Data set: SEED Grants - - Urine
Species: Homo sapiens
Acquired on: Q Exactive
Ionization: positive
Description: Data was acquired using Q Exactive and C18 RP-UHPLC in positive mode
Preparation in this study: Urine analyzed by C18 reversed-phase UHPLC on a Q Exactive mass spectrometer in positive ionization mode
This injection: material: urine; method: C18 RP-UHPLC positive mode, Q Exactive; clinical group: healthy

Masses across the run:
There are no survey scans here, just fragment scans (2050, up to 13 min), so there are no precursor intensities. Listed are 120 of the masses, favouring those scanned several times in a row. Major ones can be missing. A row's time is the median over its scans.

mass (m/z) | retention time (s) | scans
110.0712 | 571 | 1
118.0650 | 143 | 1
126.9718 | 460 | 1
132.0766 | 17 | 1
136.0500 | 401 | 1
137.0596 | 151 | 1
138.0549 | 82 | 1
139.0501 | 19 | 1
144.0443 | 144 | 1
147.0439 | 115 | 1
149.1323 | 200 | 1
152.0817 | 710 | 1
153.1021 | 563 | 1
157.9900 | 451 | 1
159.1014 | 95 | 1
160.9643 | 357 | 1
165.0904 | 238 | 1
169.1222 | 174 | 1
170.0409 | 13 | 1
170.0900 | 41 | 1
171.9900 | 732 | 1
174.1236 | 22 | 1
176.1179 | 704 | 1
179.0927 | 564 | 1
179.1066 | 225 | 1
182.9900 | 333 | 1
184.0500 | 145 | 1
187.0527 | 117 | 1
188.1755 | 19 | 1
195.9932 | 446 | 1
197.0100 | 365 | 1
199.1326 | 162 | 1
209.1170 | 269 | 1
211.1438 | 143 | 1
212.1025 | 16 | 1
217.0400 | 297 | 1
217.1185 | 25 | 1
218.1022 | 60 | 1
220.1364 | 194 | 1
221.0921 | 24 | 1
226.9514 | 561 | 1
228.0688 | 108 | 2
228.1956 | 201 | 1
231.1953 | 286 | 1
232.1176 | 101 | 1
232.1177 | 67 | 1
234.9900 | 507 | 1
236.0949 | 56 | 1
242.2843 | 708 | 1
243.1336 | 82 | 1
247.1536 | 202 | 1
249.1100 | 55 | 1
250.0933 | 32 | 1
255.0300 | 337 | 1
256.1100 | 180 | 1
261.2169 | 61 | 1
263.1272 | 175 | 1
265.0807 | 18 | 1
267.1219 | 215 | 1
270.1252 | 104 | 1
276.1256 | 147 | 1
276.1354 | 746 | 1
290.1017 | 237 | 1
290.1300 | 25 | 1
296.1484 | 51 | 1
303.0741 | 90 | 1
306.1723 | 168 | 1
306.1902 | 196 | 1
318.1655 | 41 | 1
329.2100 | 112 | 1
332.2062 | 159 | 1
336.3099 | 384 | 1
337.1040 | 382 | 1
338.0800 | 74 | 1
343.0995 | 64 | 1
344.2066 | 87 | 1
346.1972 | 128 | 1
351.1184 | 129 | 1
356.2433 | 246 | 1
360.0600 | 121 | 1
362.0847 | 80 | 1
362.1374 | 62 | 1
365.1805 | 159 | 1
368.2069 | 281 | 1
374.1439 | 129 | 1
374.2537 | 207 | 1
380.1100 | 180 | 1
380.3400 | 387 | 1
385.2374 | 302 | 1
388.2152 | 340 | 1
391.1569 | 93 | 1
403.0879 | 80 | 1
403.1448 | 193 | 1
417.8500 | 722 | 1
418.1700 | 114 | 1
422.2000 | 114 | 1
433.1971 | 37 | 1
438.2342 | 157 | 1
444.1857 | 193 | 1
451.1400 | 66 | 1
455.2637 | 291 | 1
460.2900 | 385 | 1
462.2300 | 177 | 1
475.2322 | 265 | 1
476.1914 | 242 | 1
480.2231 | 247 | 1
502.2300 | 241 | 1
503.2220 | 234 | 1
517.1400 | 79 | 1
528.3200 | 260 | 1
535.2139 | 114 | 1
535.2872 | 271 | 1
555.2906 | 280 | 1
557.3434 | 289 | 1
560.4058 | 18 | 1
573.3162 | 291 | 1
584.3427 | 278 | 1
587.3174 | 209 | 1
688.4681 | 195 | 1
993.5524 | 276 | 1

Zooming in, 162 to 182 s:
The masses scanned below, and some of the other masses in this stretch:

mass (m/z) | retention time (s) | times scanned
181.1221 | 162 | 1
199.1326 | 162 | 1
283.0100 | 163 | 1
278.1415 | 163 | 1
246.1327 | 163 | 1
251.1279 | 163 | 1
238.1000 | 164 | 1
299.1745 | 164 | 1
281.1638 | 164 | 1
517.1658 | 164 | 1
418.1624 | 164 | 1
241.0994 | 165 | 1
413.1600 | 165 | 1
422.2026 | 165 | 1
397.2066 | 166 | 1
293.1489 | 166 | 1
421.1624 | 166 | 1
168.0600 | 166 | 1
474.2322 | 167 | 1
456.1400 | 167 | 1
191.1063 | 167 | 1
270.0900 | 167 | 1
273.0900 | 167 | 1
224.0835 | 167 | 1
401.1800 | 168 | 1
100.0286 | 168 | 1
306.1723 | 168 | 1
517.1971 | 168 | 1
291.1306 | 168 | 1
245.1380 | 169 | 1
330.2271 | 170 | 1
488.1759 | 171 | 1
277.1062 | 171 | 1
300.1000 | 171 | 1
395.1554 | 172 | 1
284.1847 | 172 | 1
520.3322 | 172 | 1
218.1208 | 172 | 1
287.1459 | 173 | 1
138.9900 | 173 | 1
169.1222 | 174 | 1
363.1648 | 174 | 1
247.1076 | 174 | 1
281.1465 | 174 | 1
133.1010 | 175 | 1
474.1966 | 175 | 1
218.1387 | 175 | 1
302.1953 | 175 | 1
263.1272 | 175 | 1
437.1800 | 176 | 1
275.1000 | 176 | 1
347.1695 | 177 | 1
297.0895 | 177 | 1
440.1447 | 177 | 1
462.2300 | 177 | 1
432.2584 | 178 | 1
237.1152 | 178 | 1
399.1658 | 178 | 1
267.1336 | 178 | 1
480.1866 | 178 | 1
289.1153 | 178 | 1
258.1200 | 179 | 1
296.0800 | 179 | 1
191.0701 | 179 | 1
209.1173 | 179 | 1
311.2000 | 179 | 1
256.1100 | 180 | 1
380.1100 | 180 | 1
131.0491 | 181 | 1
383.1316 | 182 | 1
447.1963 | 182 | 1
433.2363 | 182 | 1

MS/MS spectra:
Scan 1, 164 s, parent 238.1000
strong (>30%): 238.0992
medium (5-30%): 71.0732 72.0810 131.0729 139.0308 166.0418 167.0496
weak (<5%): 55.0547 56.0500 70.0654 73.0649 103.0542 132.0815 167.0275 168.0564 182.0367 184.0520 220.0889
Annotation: Putatively Radafaxine (C13H18ClNO2, [M+H-H2O]+): CC1NC(C)(C)COC1(O)c1cccc(Cl)c1. Belongs to Organoheterocyclic compounds / Oxazinanes.
Peak formulas, by exact mass: 55.0547 = C4H7+ | 56.0500 = C3H6N+ | 70.0654 = C4H8N+ | 72.0810 = C4H10N+ | 103.0542 = C8H7+ | 131.0729 = C9H9N+• | 132.0815 = C9H10N+ | 139.0308 = C8H8Cl+ loss of C5H9NO | 166.0418 = C9H9ClN+ loss of C4H8O | 167.0496 = C9H10ClN+• | 168.0564 = C9H11ClN+ loss of C4H6O | 182.0367 = C9H9ClNO+ loss of C4H8 | 184.0520 = C9H11ClNO+ loss of C4H6 | 220.0889 = C13H15ClN+ loss of H2O | 238.0992 = precursor

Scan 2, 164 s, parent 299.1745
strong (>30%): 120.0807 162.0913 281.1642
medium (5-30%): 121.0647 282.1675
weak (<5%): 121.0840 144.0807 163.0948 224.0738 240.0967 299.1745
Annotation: Composition C18H23N2O2+; not identified further. Class: Benzene and substituted derivatives.
Peak formulas, by exact mass: 120.0807 = C8H10N+ | 121.0647 = C8H9O+ | 162.0913 = C10H12NO+ | 281.1642 = C18H21N2O+ loss of H2O | 299.1745 = precursor

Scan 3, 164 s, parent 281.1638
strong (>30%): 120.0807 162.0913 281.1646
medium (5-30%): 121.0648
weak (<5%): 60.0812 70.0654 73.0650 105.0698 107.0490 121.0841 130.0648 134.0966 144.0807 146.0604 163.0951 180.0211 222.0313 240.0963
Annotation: Ion C18H21N2O+, likely [M+H]+ of C18H20N2O; structure open.
Peak formulas, by exact mass: 73.0650 = C4H9O+ | 120.0807 = C8H10N+ | 121.0648 = C8H9O+ | 162.0913 = C10H12NO+ | 281.1646 = precursor

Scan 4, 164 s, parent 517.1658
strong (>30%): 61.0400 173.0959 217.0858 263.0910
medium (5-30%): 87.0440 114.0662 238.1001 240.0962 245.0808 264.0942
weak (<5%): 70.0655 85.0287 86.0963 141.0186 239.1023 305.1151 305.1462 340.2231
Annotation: Low-mass fragments fit 114.0662 C4H8N3O+, 87.0440 C4H7O2+. Formula: undetermined. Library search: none.

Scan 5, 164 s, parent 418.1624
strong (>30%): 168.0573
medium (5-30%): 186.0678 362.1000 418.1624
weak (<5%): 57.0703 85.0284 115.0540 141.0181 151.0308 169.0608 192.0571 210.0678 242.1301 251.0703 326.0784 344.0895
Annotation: [M+H]+ of C19H28ClNO7; probably CC(NC(C)(C)C)C(OC1OC(C(=O)O)C(O)C(O)C1O)c1cccc(Cl)c1 or a near isomer. Class: Organooxygen compounds.
Peak formulas, by exact mass: 168.0573 = C9H11ClN+ | 186.0678 = C9H13ClNO+ | 210.0678 = C11H13ClNO+ | 362.1000 = C15H21ClNO7+ loss of C4H8 | 418.1624 = precursor

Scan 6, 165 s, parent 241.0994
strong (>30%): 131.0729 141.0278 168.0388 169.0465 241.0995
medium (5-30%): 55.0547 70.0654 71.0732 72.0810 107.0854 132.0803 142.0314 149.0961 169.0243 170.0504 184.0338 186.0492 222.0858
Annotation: Low-mass fragments fit 149.0961 C10H13O+, 132.0803 C9H10N+, 107.0854 C8H11+, 72.0810 C4H10N+, 70.0654 C4H8N+, 55.0547 C4H7+. Formula: undetermined. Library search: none.

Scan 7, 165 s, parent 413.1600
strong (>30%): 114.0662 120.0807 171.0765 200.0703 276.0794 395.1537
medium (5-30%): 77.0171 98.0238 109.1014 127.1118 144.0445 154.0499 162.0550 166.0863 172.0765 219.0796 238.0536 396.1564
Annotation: Low-mass fragments fit 171.0765 C7H11N2O3+, 154.0499 C7H8NO3+, 127.1118 C8H15O+, 120.0807 C8H10N+, 114.0662 C4H8N3O+, 109.1014 C8H13+, 98.0238 C4H4NO2+. Commonly read as 120.0807 (phenylalanine immonium), though other structures fit. Formula: undetermined. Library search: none.

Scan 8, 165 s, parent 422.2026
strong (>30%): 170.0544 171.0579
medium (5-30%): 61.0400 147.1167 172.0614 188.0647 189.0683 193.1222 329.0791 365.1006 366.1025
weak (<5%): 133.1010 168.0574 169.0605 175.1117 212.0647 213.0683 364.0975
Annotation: Ion formula probably C18H32NO10+. This scan alone may not settle the call. Some main peaks are unassigned, so the spectrum may be mixed.

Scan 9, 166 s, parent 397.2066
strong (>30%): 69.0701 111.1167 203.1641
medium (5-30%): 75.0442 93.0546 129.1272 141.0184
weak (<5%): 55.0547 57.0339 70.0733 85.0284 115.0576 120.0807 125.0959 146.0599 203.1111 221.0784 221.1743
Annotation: Ion C17H33O10+, likely [M+H]+ of C17H32O10; structure open. Class: Fatty Acyls.
Peak formulas, by exact mass: 55.0547 = C4H7+ | 57.0339 = C3H5O+ | 69.0701 = C5H9+ | 75.0442 = C3H7O2+ | 93.0546 = C3H9O3+ | 111.1167 = C8H15+ | 129.1272 = C8H17O+ | 141.0184 = C6H5O4+ | 203.1641 = C11H23O3+ | 221.1743 = C11H25O4+

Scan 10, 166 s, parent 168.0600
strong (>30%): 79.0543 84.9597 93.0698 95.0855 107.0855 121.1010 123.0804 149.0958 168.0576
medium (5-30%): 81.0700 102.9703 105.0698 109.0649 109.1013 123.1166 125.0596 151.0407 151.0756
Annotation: Ion formula probably C6H7N4O2+. The selected precursor is its M+1 isotope peak.

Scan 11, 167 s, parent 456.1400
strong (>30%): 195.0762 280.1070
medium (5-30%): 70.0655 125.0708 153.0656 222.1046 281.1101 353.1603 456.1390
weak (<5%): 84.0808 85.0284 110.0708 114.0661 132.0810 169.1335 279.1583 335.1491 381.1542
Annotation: Losses from the precursor: C6H8O6 to 280.1070. Low-mass fragments fit 125.0708 C6H9N2O+, 70.0655 C4H8N+. Formula: undetermined. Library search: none.

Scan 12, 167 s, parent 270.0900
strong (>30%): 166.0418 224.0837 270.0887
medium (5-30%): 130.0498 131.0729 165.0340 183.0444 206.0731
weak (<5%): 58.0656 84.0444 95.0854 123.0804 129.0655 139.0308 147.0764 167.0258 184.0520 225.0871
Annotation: Ion C13H17ClNO3+, likely [M+H]+ of C13H16ClNO3; structure open.
Ranked candidates for C13H16ClNO3 [M+H]+: 2-[[1-(4-chlorophenyl)-1-oxopropan-2-yl]amino]butanoic acid, CCC(NC(C)C(=O)c1ccc(Cl)cc1)C(=O)O 0.09 | CC(NC(C)(C)C(=O)O)C(=O)c1ccc(Cl)cc1 (in silico) 0.05 | CC(NC(C)(C)C(=O)O)C(=O)c1cccc(Cl)c1 (in silico) 0.05 | something else 0.81
Peak formulas, by exact mass: 123.0804 = C8H11O+ | 130.0498 = C5H8NO3+ | 131.0729 = C9H9N+• | 139.0308 = C8H8Cl+ | 166.0418 = C9H9ClN+ | 206.0731 = C12H13ClN+ loss of CH2O2 + H2O | 224.0837 = C12H15ClNO+ loss of CH2O2 | 270.0887 = precursor

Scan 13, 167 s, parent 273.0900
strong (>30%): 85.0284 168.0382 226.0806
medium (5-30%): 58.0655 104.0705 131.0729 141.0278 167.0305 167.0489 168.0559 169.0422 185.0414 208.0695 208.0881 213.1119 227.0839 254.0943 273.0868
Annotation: Low-mass fragments fit 104.0705 C4H10NO2+, 85.0284 C4H5O2+, 58.0655 C3H8N+. Formula: undetermined. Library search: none.

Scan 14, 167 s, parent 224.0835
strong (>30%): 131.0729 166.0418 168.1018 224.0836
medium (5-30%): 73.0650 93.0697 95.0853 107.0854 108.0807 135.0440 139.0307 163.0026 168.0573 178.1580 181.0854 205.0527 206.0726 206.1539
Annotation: Losses from the precursor: H2O to 206.0726. Low-mass fragments fit 108.0807 C7H10N+, 107.0854 C8H11+, 95.0853 C7H11+, 93.0697 C7H9+. Formula: undetermined. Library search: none.

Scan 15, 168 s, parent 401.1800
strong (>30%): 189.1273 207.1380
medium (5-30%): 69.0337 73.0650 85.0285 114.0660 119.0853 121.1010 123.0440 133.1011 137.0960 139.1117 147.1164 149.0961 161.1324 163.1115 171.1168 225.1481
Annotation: Ion C19H29O9+, likely [M+H]+ of C19H28O9; structure open.
Peak formulas, by exact mass: 69.0337 = C4H5O+ | 73.0650 = C4H9O+ | 85.0285 = C4H5O2+ | 119.0853 = C9H11+ | 121.1010 = C9H13+ | 123.0440 = C7H7O2+ | 133.1011 = C10H13+ | 137.0960 = C9H13O+ | 139.1117 = C9H15O+ | 147.1164 = C11H15+ | 149.0961 = C10H13O+ | 161.1324 = C12H17+ | 163.1115 = C11H15O+ | 171.1168 = C13H15+ | 189.1273 = C13H17O+ | 207.1380 = C13H19O2+ | 225.1481 = C13H21O3+

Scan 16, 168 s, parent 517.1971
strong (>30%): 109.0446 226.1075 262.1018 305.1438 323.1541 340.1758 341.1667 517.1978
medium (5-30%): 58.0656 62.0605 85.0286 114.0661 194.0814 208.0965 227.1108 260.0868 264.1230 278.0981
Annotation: Ion C26H30FN2O8+, likely [M+H]+ of C26H29FN2O8; structure open. Class: Organooxygen compounds.
Ranked candidates for C26H29FN2O8 [M+H]+: CN(C)CCC(OC1OC(C(=O)O)C(O)C(O)C1O)C1(c2ccc(F)cc2)OCc2cc(C#N)ccc21 (in silico) 0.05 | CN(C)CCCC1(c2ccc(F)cc2OC2OC(C(=O)O)C(O)C(O)C2O)OCc2cc(C#N)ccc21 (in silico) 0.04 | CN(C)CCC=C(c1ccc(F)c(O)c1)c1ccc(C#N)cc1COC1OC(C(=O)O)C(O)C(O)C1O (in silico) 0.03 | CN(C)CC(CC1(c2ccc(F)cc2)OCc2cc(C#N)ccc21)OC1OC(C(=O)O)C(O)C(O)C1O (in silico) 0.03 | something else 0.85
Peak formulas, by exact mass: 58.0656 = C3H8N+ | 62.0605 = C2H8NO+ | 85.0286 = C4H5O2+ | 109.0446 = C7H6F+ | 208.0965 = C11H14NO3+ | 260.0868 = C18H11FN+ | 262.1018 = C18H13FN+ | 278.0981 = C18H13FNO+ | 305.1438 = C20H18FN2+ | 341.1667 = C20H22FN2O2+ | 517.1978 = precursor

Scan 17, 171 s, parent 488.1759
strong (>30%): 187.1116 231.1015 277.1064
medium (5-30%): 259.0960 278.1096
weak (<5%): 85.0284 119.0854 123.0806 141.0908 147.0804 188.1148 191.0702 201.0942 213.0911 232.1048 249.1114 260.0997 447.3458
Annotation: Ion C21H30NO12+, likely [M+NH4]+ of C21H26O12; structure open.
Peak formulas, by exact mass: 147.0804 = C10H11O+ | 187.1116 = C13H15O+ | 231.1015 = C14H15O3+ | 259.0960 = C15H15O4+ | 277.1064 = C15H17O5+

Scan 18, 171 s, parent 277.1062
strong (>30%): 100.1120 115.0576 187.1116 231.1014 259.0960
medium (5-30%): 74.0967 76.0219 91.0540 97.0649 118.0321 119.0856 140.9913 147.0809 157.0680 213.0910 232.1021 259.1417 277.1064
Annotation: Composition C15H17O5+; not identified further.
Peak formulas, by exact mass: 91.0540 = C7H7+ | 97.0649 = C6H9O+ | 119.0856 = C9H11+ | 147.0809 = C10H11O+ | 187.1116 = C13H15O+ loss of C2H2O4 | 213.0910 = C14H13O2+ loss of CH2O2 + H2O | 231.1014 = C14H15O3+ loss of CH2O2 | 259.0960 = C15H15O4+ loss of H2O | 277.1064 = precursor

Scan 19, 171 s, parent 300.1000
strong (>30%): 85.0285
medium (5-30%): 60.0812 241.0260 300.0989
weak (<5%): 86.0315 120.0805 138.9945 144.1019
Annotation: Ion formula probably C14H19ClNO4+.
Peak formulas, by exact mass: 60.0812 = C3H10N+ | 85.0285 = C4H5O2+ | 241.0260 = C11H10ClO4+ loss of C3H9N | 300.0989 = precursor

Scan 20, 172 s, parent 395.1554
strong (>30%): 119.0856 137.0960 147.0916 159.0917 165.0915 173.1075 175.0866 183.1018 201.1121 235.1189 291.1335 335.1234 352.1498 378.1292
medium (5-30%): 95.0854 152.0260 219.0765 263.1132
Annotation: The ion is best explained as C17H23N4O7+.
Peak formulas, by exact mass: 95.0854 = C7H11+ | 119.0856 = C9H11+ | 137.0960 = C9H13O+ | 147.0916 = C9H11N2+ | 159.0917 = C10H11N2+ | 165.0915 = C10H13O2+ | 173.1075 = C11H13N2+ | 175.0866 = C10H11N2O+ | 183.1018 = C10H15O3+ | 201.1121 = C10H17O4+ | 219.0765 = C11H11N2O3+ | 235.1189 = C11H15N4O2+ | 263.1132 = C12H15N4O3+ | 291.1335 = C15H19N2O4+ | 335.1234 = C16H19N2O6+ loss of CH4N2O | 352.1498 = C16H22N3O6+ loss of HNCO | 378.1292 = C17H20N3O7+ loss of NH3

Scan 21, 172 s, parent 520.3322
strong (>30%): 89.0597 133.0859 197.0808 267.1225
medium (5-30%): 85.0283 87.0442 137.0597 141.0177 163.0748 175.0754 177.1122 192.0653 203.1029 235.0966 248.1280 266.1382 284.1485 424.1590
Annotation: Composition C22H50NO12+; not identified further. Class: Organooxygen compounds.
Peak formulas, by exact mass: 85.0283 = C4H5O2+ | 87.0442 = C4H7O2+ | 89.0597 = C4H9O2+ | 133.0859 = C6H13O3+ | 137.0597 = C8H9O2+ | 141.0177 = C6H5O4+ | 163.0748 = C10H11O2+ | 175.0754 = C11H11O2+ | 177.1122 = C8H17O4+ | 192.0653 = C10H10NO3+ | 197.0808 = C10H13O4+ | 235.0966 = C13H15O4+ | 248.1280 = C14H18NO3+ | 266.1382 = C14H20NO4+ | 267.1225 = C14H19O5+ | 284.1485 = C14H22NO5+

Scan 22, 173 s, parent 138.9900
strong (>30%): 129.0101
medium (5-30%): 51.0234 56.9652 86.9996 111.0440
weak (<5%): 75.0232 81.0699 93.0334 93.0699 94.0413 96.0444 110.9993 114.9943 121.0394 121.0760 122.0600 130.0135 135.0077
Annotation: Formula: undetermined. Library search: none.

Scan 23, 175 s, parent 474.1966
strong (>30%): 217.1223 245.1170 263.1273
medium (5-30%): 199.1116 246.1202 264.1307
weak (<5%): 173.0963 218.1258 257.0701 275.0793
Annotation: Ion C21H32NO11+, likely [M+NH4]+ of C21H28O11; structure open.
Peak formulas, by exact mass: 199.1116 = C14H15O+ | 217.1223 = C14H17O2+ | 245.1170 = C15H17O3+ | 263.1273 = C15H19O4+

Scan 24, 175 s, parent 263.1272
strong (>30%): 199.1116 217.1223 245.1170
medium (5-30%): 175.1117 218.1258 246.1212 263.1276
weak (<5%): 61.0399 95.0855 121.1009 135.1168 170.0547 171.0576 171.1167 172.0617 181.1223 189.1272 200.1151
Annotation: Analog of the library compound (CC(C(=O)O)=C1CCC2(C)CCC(O)C(C)C2C1=O); mass difference -4.0313, -H4. (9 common, 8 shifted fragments) Likely C15H18O4, observed as [M+H]+. Reads as four fewer hydrogens (two more double bonds or rings). The link is tentative.
Peak formulas, by exact mass: 95.0855 = C7H11+ | 121.1009 = C9H13+ | 135.1168 = C10H15+ | 171.1167 = C13H15+ loss of C2H4O4 | 175.1117 = C12H15O+ loss of C3H4O3 | 189.1272 = C13H17O+ loss of C2H2O3 | 199.1116 = C14H15O+ loss of CH2O2 + H2O | 217.1223 = C14H17O2+ loss of CH2O2 | 245.1170 = C15H17O3+ loss of H2O | 263.1276 = precursor

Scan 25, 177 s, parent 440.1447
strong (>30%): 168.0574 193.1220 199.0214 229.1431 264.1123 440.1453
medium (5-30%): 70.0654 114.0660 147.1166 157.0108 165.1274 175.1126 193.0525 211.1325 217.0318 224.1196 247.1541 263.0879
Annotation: Losses from the precursor: C6H8O6 to 264.1123. Low-mass fragments fit 165.1274 C11H17O+, 147.1166 C11H15+, 114.0660 C4H8N3O+, 70.0654 C4H8N+. Formula: undetermined. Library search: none.

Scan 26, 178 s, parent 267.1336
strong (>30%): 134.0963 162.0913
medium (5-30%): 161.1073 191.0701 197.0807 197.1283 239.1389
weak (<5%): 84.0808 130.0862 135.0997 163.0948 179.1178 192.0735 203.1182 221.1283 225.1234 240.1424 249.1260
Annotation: Ion C13H19N2O4+, likely [M+H]+ of C13H18N2O4; structure open. Class: Carboxylic acids and derivatives.
Ranked candidates for C13H18N2O4 [M+H]+: CC(=O)NC(CCCCn1cccc1C=O)C(=O)O (in silico) 0.19 | something else 0.81
Peak formulas, by exact mass: 134.0963 = C9H12N+ | 161.1073 = C10H13N2+ | 162.0913 = C10H12NO+ | 191.0701 = C11H11O3+ loss of C2H8N2O | 197.0807 = C10H13O4+ loss of C3H6N2 | 197.1283 = C10H17N2O2+ loss of C3H2O2 | 225.1234 = C11H17N2O3+ loss of C2H2O | 239.1389 = C12H19N2O3+ loss of CO

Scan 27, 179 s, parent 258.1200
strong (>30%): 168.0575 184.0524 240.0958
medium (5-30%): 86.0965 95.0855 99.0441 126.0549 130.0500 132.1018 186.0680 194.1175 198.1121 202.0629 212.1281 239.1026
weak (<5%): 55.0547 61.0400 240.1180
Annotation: Low-mass fragments fit 132.1018 C6H14NO2+, 126.0549 C6H8NO2+, 99.0441 C5H7O2+, 95.0855 C7H11+, 86.0965 C5H12N+. Commonly read as 86.0965 (leucine or isoleucine immonium), though other structures fit. Formula: undetermined. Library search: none.

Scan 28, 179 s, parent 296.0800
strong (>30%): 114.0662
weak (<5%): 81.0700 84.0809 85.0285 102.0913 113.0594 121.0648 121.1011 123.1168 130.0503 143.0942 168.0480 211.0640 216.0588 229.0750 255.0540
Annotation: Low-mass fragments fit 114.0662 C4H8N3O+. Tentative formulas, best first: C11H14N5O3S+, score 0.12. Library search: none.

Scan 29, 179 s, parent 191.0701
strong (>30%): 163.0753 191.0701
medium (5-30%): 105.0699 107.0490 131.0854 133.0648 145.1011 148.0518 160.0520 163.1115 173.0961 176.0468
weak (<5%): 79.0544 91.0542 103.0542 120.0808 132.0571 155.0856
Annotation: Composition C11H11O3+; not identified further.
Peak formulas, by exact mass: 79.0544 = C6H7+ | 91.0542 = C7H7+ | 103.0542 = C8H7+ loss of C3H4O3 | 105.0699 = C8H9+ loss of C3H2O3 | 107.0490 = C7H7O+ loss of C4H4O2 | 133.0648 = C9H9O+ loss of C2H2O2 | 148.0518 = C9H8O2+• | 160.0520 = C10H8O2+• | 163.0753 = C10H11O2+ loss of CO | 176.0468 = C10H8O3+• | 191.0701 = precursor

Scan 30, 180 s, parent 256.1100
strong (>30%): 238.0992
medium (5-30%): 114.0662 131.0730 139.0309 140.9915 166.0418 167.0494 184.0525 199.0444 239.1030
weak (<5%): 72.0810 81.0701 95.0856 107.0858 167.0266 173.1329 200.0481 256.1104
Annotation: Formula C13H18ClNO2, ion [M+H]+. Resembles Radafaxine (C1OC(O)(c2cccc(Cl)c2)C(C)NC1(C)C) but not peak for peak; possibly an isomer. Could also be hydroxybupropion (CC(NC(C)(C)CO)C(=O)c1cccc(Cl)c1). Belongs to Organoheterocyclic compounds / Oxazinanes.
Peak formulas, by exact mass: 72.0810 = C4H10N+ | 139.0309 = C8H8Cl+ | 166.0418 = C9H9ClN+ loss of C4H10O2 | 167.0266 = C9H8ClO+ loss of C4H11NO | 167.0494 = C9H10ClN+• | 184.0525 = C9H11ClNO+ loss of C4H8O | 238.0992 = C13H17ClNO+ loss of H2O | 256.1104 = precursor

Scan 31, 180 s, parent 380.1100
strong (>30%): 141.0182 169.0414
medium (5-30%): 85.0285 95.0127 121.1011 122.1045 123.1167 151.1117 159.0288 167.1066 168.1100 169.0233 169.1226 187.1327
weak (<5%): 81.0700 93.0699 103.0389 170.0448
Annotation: Low-mass fragments fit 169.1226 C10H17O2+, 151.1117 C10H15O+, 123.1167 C9H15+, 121.1011 C9H13+, 95.0127 C5H3O2+, 85.0285 C4H5O2+. Formula: undetermined. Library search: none.

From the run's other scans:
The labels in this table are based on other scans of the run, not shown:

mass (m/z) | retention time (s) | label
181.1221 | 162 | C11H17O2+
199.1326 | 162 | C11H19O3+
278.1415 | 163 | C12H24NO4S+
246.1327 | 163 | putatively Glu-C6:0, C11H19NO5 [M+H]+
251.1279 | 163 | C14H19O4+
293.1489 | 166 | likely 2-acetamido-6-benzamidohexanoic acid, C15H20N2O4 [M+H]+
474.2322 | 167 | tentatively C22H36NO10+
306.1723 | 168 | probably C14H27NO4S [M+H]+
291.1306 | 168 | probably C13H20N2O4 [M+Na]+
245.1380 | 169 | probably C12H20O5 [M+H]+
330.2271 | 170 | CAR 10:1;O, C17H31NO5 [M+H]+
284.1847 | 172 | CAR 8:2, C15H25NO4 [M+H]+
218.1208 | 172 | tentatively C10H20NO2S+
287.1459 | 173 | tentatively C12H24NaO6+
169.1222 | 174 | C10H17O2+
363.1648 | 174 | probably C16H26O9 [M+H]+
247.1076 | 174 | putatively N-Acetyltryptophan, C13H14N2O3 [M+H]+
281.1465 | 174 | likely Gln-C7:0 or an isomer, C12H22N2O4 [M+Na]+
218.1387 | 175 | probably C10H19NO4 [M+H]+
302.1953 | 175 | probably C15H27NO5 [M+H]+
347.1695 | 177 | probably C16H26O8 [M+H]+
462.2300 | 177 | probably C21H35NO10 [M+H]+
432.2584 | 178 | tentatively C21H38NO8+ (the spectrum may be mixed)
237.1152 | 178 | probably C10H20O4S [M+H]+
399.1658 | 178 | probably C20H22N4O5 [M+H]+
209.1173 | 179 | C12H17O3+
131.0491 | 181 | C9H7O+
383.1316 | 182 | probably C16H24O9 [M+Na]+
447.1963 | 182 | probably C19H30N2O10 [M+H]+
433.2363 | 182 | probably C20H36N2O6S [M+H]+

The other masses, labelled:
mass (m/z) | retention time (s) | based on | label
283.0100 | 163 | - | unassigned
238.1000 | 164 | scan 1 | putatively Radafaxine, C13H18ClNO2 [M+H-H2O]+
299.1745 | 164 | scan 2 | C18H23N2O2+
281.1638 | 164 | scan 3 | probably C18H20N2O [M+H]+
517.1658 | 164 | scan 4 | unassigned
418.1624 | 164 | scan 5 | likely CC(NC(C)(C)C)C(OC1OC(C(=O)O)C(O)C(O)C1O)c1cccc(Cl)c1 or an isomer, C19H28ClNO7 [M+H]+
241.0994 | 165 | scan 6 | unassigned
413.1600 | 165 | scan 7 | unassigned
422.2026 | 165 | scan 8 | tentatively C18H32NO10+ (the spectrum may be mixed)
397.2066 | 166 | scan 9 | probably C17H32O10 [M+H]+
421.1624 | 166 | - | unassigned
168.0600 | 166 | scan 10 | perhaps an isotope peak of C6H7N4O2+
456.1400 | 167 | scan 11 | unassigned
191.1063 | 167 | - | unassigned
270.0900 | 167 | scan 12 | probably C13H16ClNO3 [M+H]+
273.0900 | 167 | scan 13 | unassigned
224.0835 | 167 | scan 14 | unassigned
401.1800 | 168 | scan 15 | probably C19H28O9 [M+H]+
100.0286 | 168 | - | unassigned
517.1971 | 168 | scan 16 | probably C26H29FN2O8 [M+H]+
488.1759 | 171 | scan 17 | probably C21H26O12 [M+NH4]+
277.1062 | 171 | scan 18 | C15H17O5+
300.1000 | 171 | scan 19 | tentatively C14H19ClNO4+
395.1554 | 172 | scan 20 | C17H23N4O7+
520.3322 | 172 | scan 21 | C22H50NO12+
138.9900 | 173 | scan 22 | unassigned
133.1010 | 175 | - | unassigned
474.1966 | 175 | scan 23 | probably C21H28O11 [M+NH4]+
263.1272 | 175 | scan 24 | probably C15H18O4 [M+H]+
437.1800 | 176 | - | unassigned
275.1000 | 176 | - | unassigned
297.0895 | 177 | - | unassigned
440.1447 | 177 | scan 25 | unassigned
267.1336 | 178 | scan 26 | probably C13H18N2O4 [M+H]+
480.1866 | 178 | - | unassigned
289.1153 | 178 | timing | probably [M+Na]+ of the molecule that gives 267.1336 (C13H18N2O4)
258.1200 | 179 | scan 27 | unassigned
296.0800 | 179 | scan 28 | unassigned
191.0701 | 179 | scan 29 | C11H11O3+
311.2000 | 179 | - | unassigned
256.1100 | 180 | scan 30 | tentatively Radafaxine or an isomer, C13H18ClNO2 [M+H]+
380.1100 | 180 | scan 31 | unassigned

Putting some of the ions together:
- At 178 s, 2 masses probably come from one molecule, C13H18N2O4: 267.1336 [M+H]+ and 289.1153 [M+Na]+.